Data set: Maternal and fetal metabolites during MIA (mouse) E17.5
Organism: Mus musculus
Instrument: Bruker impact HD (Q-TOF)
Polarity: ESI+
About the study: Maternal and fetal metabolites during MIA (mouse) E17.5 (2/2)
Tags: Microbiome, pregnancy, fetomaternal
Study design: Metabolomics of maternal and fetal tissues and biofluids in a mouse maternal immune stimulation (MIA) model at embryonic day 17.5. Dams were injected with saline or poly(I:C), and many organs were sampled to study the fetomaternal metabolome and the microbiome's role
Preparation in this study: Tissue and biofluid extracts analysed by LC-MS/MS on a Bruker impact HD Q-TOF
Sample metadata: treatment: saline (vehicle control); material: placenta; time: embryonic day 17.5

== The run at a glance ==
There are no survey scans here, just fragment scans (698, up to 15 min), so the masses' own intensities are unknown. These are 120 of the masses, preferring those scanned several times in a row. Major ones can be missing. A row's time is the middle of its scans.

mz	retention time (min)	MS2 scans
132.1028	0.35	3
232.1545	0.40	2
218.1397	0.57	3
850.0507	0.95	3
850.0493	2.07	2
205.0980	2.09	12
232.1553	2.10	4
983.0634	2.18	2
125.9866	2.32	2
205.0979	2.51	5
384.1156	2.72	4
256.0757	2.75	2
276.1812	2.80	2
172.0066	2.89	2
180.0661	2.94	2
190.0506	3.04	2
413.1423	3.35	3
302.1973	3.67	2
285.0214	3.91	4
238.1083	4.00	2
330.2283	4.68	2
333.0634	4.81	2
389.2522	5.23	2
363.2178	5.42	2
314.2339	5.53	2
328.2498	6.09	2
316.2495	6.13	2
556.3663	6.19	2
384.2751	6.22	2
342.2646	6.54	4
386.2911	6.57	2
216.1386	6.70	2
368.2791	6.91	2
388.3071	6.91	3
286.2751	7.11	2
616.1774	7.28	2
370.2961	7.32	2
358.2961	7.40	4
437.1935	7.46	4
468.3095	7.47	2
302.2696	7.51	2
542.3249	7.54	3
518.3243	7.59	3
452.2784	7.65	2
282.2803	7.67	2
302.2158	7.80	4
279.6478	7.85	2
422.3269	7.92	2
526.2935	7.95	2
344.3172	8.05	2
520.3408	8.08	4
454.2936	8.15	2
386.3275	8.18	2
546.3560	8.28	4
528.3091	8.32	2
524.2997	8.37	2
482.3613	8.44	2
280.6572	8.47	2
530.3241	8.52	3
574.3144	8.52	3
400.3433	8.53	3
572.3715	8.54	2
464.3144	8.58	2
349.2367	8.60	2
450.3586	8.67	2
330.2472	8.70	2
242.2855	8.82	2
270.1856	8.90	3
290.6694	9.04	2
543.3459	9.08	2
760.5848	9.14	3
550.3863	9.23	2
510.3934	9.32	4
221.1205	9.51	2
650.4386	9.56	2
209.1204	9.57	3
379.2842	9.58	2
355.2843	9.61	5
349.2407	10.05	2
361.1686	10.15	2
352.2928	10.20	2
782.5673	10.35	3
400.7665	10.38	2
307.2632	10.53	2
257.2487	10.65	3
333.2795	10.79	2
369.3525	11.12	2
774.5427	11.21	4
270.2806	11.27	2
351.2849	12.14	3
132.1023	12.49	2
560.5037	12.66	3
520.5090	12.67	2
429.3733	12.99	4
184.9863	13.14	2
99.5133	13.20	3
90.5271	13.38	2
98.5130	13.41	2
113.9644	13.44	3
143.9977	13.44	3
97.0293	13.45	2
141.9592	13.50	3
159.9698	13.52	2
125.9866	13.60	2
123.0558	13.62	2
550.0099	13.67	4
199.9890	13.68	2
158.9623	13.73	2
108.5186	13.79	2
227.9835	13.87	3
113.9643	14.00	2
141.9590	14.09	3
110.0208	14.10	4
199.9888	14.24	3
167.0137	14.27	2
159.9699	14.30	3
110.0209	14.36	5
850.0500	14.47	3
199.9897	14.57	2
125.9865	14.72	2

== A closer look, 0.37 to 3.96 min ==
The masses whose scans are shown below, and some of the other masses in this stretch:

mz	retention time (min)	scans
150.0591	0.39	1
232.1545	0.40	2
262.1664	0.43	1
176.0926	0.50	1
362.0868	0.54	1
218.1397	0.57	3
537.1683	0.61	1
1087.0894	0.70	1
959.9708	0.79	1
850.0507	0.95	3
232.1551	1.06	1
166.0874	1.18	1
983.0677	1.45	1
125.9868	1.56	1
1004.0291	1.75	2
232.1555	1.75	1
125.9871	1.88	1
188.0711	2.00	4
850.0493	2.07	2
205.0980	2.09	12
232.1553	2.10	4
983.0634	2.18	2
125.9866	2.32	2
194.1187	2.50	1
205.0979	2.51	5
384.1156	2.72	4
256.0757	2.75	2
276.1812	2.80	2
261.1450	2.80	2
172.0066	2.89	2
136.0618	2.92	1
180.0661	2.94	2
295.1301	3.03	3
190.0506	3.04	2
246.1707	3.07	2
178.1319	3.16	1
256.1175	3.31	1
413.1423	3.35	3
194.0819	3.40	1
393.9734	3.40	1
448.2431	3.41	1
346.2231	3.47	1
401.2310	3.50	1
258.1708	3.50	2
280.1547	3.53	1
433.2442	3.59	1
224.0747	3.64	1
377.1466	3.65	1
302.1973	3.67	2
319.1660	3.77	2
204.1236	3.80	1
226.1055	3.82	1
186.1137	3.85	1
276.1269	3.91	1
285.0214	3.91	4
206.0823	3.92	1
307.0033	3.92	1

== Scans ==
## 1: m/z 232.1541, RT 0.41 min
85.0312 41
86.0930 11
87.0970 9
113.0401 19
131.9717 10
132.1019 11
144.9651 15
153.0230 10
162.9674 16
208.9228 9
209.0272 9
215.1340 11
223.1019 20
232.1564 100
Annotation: Composition C11H22NO4+; not identified further. This scan alone may not settle the call. Some main peaks are unassigned, so the spectrum may be mixed.

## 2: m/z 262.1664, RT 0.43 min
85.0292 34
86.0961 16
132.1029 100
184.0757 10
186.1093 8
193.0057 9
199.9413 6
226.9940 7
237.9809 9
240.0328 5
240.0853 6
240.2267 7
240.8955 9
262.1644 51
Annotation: Fragments with one fitting formula: 132.1029 C6H14NO2+, 86.0961 C5H12N+, 85.0292 C4H5O2+. Ranked ion formulas (unconfirmed): C12H24NO5+, score 0.22.

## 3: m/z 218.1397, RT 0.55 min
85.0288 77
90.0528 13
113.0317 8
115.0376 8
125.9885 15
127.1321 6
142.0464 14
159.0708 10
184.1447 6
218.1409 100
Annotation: Ion formula probably C10H20NO4+.
Peak formulas, by exact mass:
  85.0288: C4H5O2+
  218.1409: C10H20NO4+ precursor

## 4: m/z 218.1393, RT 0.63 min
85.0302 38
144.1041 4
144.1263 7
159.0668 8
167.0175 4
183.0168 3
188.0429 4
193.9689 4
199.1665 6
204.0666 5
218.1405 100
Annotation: Composition C10H20NO4+; not identified further.

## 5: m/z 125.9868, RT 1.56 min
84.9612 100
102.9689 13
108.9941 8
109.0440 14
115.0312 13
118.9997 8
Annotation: Reads as calcium adduct ion (CaC3H4NO2+). This scan alone may not settle the call.

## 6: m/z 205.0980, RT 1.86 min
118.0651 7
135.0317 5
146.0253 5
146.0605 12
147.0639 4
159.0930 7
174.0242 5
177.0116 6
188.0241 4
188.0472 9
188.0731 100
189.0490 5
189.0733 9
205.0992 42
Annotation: Composition C11H13N2O2+; not identified further. This scan alone may not settle the call.

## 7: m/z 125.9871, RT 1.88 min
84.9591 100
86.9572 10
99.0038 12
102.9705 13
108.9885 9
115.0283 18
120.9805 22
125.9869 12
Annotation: Likely inorganic or metal-containing ion. This scan alone may not settle the call.

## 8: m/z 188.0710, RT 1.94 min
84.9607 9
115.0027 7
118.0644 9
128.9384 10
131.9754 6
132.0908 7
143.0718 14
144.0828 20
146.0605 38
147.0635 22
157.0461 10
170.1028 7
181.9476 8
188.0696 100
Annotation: Precursor loses C2H2O to 146.0605.

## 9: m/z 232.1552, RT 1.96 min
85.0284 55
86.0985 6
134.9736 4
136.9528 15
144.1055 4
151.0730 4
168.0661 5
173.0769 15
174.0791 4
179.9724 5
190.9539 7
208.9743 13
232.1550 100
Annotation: Composition C11H22NO4+; not identified further. This scan alone may not settle the call.

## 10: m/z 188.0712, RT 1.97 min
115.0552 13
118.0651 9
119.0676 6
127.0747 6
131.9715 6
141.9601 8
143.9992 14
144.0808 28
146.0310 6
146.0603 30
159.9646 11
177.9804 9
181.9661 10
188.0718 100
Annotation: Composition C11H10NO2+; not identified further.

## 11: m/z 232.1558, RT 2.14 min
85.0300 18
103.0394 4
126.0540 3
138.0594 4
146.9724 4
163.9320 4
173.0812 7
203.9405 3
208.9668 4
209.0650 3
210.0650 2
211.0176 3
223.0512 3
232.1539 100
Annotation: Composition C11H22NO4+; not identified further. This scan alone may not settle the call.

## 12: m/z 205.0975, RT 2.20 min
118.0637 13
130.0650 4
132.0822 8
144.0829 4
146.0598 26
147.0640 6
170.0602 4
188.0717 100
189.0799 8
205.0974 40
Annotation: Likely Tryptophan, NC(Cc1c[nH]c2ccccc12)C(=O)O (C11H12N2O2, [M+H]+). This scan alone may not settle the call.
Chance of each structure for C11H12N2O2 [M+H]+:
  Tryptophan, NC(Cc1c[nH]c2ccccc12)C(=O)O: 77%
  other: 23%
Peak formulas, by exact mass:
  130.0650: C9H8N+ indolylmethyl (quinolinium)
  132.0822: C9H10N+ (piece *Cc1c[nH]c2ccccc12)
  146.0598: C9H8NO+ (loss of C2H5NO)
  170.0602: C11H8NO+ (loss of H2O + NH3)
  188.0717: C11H10NO2+ (loss of NH3)
  205.0974: C11H13N2O2+ precursor

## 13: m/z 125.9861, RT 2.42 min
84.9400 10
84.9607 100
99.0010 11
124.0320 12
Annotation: Likely inorganic or metal-containing ion.

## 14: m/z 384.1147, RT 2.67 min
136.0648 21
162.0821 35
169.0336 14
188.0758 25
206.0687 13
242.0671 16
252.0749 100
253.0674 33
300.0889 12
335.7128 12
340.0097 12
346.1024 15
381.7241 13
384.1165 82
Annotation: [M+H]+ of C14H17N5O8; best candidate, uncertain: S-N6-succinyladenosine, O=C(O)CC(Nc1ncnc2c1ncn2C1OC(CO)C(O)C1O)C(=O)O.
Chance of each structure for C14H17N5O8 [M+H]+:
  S-N6-succinyladenosine, O=C(O)CC(Nc1ncnc2c1ncn2C1OC(CO)C(O)C1O)C(=O)O: 67%
  Nc1nc2c(c(=O)[nH]1)n(CC=CC(=O)O)c(=O)n2C1OC(CO)C(O)C1O: 3%
  other: 30%
Peak formulas, by exact mass:
  206.0687: C8H8N5O2+
  252.0749: C11H12N2O5+•
  253.0674: C7H13N2O8+
  384.1165: C14H18N5O8+ precursor

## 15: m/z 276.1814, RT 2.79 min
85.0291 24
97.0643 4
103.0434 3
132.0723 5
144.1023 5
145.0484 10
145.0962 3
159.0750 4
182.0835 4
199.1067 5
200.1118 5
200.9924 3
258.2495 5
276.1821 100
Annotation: Lipid: CAR 6:0;O (C13H25NO5, [M+H]+). Only the carbons, unsaturation and extra oxygens of the chain are known.
Peak formulas, by exact mass:
  85.0291: C4H5O2+
  97.0643: C6H9O+
  144.1023: C7H14NO2+
  276.1821: C13H26NO5+ precursor

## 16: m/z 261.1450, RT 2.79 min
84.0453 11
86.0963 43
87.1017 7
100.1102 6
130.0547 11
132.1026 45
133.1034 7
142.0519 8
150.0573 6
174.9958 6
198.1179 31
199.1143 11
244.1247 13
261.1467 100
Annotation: Composition C11H21N2O5+; not identified further. This scan alone may not settle the call.

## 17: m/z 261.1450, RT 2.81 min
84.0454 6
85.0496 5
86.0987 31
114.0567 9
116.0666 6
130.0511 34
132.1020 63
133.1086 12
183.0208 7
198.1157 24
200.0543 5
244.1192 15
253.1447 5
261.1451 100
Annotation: Tentatively gamma-Glutamylleucine, CC(C)CC(NC(=O)CCC(N)C(=O)O)C(=O)O or a related isomer (C11H20N2O5, [M+H]+). Class: Carboxylic acids and derivatives.
Chance of each structure for C11H20N2O5 [M+H]+:
  gamma-Glutamylleucine, CC(C)CC(NC(=O)CCC(N)C(=O)O)C(=O)O: 37%
  gamma-Glu-Ile, CCC(C)C(NC(=O)CCC(N)C(=O)O)C(=O)O: 29%
  2-[[(4S)-4-amino-4-carboxybutanoyl]amino]hexanoic acid, CCCCC(NC(=O)CCC(N)C(=O)O)C(=O)O: 7%
  other: 27%
Peak formulas, by exact mass:
  84.0454: C4H6NO+
  130.0511: C5H8NO3+
  132.1020: C6H14NO2+
  244.1192: C11H18NO5+ (loss of NH3)
  261.1451: C11H21N2O5+ precursor

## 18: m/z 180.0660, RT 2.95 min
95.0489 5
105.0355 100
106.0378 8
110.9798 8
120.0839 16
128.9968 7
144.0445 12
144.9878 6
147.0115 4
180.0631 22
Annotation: Composition C9H10NO3+; not identified further. This scan alone may not settle the call. Some main peaks are unassigned, so the spectrum may be mixed.

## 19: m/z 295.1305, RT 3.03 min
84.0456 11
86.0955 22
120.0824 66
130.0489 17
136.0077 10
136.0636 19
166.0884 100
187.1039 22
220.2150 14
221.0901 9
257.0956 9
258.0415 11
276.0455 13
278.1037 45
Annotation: Precursor loses NH3 to 278.1037, C5H7NO3 to 166.0884.

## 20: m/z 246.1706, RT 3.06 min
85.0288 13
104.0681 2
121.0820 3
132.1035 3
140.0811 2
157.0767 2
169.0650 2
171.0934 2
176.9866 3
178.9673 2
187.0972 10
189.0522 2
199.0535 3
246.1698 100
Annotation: Composition C12H24NO4+; not identified further.

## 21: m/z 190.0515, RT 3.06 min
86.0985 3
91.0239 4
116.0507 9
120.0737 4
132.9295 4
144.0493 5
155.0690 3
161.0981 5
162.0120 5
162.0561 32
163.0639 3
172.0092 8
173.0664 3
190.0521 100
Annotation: Precursor loses CO to 162.0561, C2H2O3 to 116.0507. Fragments with one fitting formula: 116.0507 C8H6N+.

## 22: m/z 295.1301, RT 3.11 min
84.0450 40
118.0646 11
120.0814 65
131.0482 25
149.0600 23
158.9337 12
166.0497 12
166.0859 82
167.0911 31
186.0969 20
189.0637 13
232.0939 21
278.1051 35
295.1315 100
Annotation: [M+H]+ of C14H18N2O5; best candidate, uncertain: Glutamylphenylalanine, NC(CCC(=O)NC(Cc1ccccc1)C(=O)O)C(=O)O.
Chance of each structure for C14H18N2O5 [M+H]+:
  Glutamylphenylalanine, NC(CCC(=O)NC(Cc1ccccc1)C(=O)O)C(=O)O: 58%
  4-amino-4-[(1-carboxy-2-phenylethyl)carbamoyl]butanoic acid, NC(CCC(=O)O)C(=O)NC(Cc1ccccc1)C(=O)O: 6%
  other: 36%
Peak formulas, by exact mass:
  84.0450: C4H6NO+
  118.0646: C8H8N+
  120.0814: C8H10N+
  149.0600: C9H9O2+
  166.0497: C8H8NO3+
  166.0859: C9H12NO2+
  295.1315: C14H19N2O5+ precursor

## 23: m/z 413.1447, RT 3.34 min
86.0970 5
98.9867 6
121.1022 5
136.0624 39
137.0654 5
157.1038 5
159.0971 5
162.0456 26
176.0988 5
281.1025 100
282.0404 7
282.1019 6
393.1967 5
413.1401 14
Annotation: Precursor loses C5H8O4 to 281.1025. Fragments with one fitting formula: 121.1022 C9H13+, 86.0970 C5H12N+.

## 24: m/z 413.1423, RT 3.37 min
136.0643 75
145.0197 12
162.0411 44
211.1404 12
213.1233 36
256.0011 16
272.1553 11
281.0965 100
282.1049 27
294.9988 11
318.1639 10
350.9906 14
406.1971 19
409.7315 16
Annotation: [M+H]+ of C15H20N6O8; best candidate, uncertain: N6-Threonylcarbamoyladenosine, CC(O)C(NC(=O)Nc1ncnc2c1ncn2C1OC(CO)C(O)C1O)C(=O)O.
Chance of each structure for C15H20N6O8 [M+H]+:
  N6-Threonylcarbamoyladenosine, CC(O)C(NC(=O)Nc1ncnc2c1ncn2C1OC(CO)C(O)C1O)C(=O)O: 53%
  CC(O)C(NC(=O)Nc1ncnc2c1ncn2C1(CO)OCC(O)C1O)C(=O)O: 6%
  CC(O)C(NC(=O)Nc1ncnc2c1ncn2C1(O)COC(CO)C1O)C(=O)O: 6%
  CC(O)C(N)C(=O)OC(=O)Nc1ncnc2c1ncn2C1OC(CO)C(O)C1O: 4%
  other: 31%
Peak formulas, by exact mass:
  136.0643: C7H8N2O+•
  213.1233: C10H17N2O3+
  282.1049: C7H16N5O7+

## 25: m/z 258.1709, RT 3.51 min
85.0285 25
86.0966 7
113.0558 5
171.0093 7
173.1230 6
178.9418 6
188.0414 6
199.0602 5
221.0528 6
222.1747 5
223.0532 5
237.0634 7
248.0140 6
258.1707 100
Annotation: Ion formula probably C13H24NO4+.

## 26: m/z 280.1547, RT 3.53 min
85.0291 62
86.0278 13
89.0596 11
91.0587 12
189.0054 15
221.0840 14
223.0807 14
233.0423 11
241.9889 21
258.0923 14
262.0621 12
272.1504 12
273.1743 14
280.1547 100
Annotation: Composition C15H22NO4+; not identified further.

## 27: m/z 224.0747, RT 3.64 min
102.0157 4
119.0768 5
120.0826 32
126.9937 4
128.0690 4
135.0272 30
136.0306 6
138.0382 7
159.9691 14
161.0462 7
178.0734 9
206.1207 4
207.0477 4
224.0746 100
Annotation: Ion formula probably C11H14NO2S+. This scan alone may not settle the call.

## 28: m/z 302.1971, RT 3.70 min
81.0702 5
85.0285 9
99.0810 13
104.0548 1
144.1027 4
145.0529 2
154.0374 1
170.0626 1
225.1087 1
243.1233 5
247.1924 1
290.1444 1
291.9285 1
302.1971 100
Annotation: Fragments are those of a acylcarnitine. Mass fits CAR 8:1;O, C15H27NO5, as [M+H]+. The places of the oxygens and of any double bond are not determined.
Peak formulas, by exact mass:
  81.0702: C6H9+
  85.0285: C4H5O2+
  99.0810: C6H11O+
  144.1027: C7H14NO2+
  145.0529: C9H7NO+•
  243.1233: C12H19O5+ (loss of C3H9N)
  247.1924: C13H27O4+ (loss of C2HNO)
  302.1971: C15H28NO5+ precursor

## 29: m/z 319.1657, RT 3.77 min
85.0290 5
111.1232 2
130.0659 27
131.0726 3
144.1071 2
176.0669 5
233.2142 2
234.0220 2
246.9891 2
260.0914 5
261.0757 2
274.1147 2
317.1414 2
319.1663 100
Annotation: Ion C17H23N2O4+, likely [M+H]+ of C17H22N2O4; structure open.
Chance of each structure for C17H22N2O4 [M+H]+:
  C[N+](C)(C)CC(CC(=O)[O-])OC(=O)Cc1c[nH]c2ccccc12: 34%
  other: 66%
Peak formulas, by exact mass:
  85.0290: C4H5O2+
  130.0659: C9H8N+
  260.0914: C14H14NO4+ (loss of C3H9N)
  319.1663: C17H23N2O4+ precursor

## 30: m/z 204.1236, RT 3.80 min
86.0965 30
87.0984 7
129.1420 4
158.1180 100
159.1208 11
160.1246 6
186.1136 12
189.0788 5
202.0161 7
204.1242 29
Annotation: Composition C9H18NO4+; not identified further. Another ion of the same compound would help confirm this.
Peak formulas, by exact mass:
  86.0965: C5H12N+
  158.1180: C8H16NO2+ (loss of CH2O2)
  186.1136: C9H16NO3+ (loss of H2O)
  204.1242: C9H18NO4+ precursor

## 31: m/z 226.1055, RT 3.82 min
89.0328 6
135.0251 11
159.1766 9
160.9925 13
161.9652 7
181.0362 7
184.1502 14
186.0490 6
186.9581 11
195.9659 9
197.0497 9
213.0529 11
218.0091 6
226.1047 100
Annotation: Ion formula probably C9H17NNaO4+. Another ion of the same compound would help confirm this.

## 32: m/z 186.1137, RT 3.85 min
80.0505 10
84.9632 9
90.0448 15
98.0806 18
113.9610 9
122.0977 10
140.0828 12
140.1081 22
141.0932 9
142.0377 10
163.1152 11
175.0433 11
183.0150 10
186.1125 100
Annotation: Composition C9H16NO3+; not identified further. This scan alone may not settle the call.

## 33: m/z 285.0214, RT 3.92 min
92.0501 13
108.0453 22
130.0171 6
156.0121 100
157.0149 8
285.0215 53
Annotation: Putatively Sulfachloropyridazine (C10H9ClN4O2S, [M+H]+): Nc1ccc(S(=O)(=O)Nc2ccc(Cl)nn2)cc1 Could also be Sulfaclozine (Nc1ccc(S(=O)(=O)Nc2cncc(Cl)n2)cc1).
Peak formulas, by exact mass:
  92.0501: C6H6N+
  108.0453: C6H6NO+
  130.0171: C4H5ClN3+
  156.0121: C6H6NO2S+
  285.0215: C10H10ClN4O2S+ precursor

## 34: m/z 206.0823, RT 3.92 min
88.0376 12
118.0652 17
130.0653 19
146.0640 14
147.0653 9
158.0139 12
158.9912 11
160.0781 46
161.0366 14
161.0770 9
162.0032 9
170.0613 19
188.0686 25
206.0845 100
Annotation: Precursor loses 2 H2O to 170.0613, CH2O2 to 160.0781. Fragments with one fitting formula: 130.0653 C9H8N+, 118.0652 C8H8N+. Commonly read as 130.0653 (indole methylene), though other structures fit.

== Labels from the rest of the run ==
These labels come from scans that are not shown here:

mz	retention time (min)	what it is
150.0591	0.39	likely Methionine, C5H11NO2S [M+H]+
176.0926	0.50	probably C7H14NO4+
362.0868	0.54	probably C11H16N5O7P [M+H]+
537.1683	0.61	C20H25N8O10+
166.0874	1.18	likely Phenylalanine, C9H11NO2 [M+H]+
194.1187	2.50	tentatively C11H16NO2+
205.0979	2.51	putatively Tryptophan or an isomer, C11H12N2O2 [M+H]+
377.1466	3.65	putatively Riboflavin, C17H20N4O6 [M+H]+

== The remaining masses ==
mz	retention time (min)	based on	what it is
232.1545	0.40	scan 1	probably C11H22NO4+ (the spectrum may be mixed)
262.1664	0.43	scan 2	unassigned
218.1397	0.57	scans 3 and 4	tentatively C10H20NO4+
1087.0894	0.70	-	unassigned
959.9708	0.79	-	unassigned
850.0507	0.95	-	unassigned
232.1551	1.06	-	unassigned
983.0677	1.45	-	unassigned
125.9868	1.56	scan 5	probably a calcium adduct ion
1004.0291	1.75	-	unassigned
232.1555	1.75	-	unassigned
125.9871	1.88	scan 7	probably an inorganic or metal-containing ion
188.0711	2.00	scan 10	probably C11H10NO2+
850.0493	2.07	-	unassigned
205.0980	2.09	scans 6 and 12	likely Tryptophan, C11H12N2O2 [M+H]+
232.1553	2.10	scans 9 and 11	probably C11H22NO4+
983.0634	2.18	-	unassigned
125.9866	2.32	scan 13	probably an inorganic or metal-containing ion
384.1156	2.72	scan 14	tentatively S-N6-succinyladenosine, C14H17N5O8 [M+H]+
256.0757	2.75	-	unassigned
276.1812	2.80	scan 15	CAR 6:0;O, C13H25NO5 [M+H]+
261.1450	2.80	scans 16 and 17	tentatively gamma-Glutamylleucine or an isomer, C11H20N2O5 [M+H]+
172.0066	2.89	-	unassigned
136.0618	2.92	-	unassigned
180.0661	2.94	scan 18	probably C9H10NO3+ (the spectrum may be mixed)
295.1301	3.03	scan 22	tentatively Glutamylphenylalanine, C14H18N2O5 [M+H]+
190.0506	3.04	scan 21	unassigned
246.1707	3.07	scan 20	probably C12H24NO4+
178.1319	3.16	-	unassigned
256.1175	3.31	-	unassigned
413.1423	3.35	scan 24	tentatively N6-Threonylcarbamoyladenosine, C15H20N6O8 [M+H]+
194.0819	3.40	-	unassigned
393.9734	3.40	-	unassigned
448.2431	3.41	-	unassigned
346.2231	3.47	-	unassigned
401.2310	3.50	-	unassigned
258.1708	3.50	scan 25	tentatively C13H24NO4+
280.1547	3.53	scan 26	probably C15H22NO4+
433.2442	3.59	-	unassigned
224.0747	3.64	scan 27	tentatively C11H14NO2S+
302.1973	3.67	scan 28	CAR 8:1;O, C15H27NO5 [M+H]+
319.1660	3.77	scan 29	probably C17H22N2O4 [M+H]+
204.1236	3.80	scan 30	probably C9H18NO4+
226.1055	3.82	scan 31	tentatively C9H17NNaO4+
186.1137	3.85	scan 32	probably C9H16NO3+
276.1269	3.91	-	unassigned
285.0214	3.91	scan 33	putatively Sulfachloropyridazine or an isomer, C10H9ClN4O2S [M+H]+, often an added standard
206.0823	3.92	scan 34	unassigned
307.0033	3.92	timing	probably [M+Na]+ of the molecule that gives 285.0214 (putatively Sulfachloropyridazine or an isomer), often an added standard

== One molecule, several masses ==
- At 3.91 min, 2 masses probably come from one molecule, putatively Sulfachloropyridazine or an isomer (C10H9ClN4O2S), often an added standard: 285.0214 [M+H]+ and 307.0033 [M+Na]+.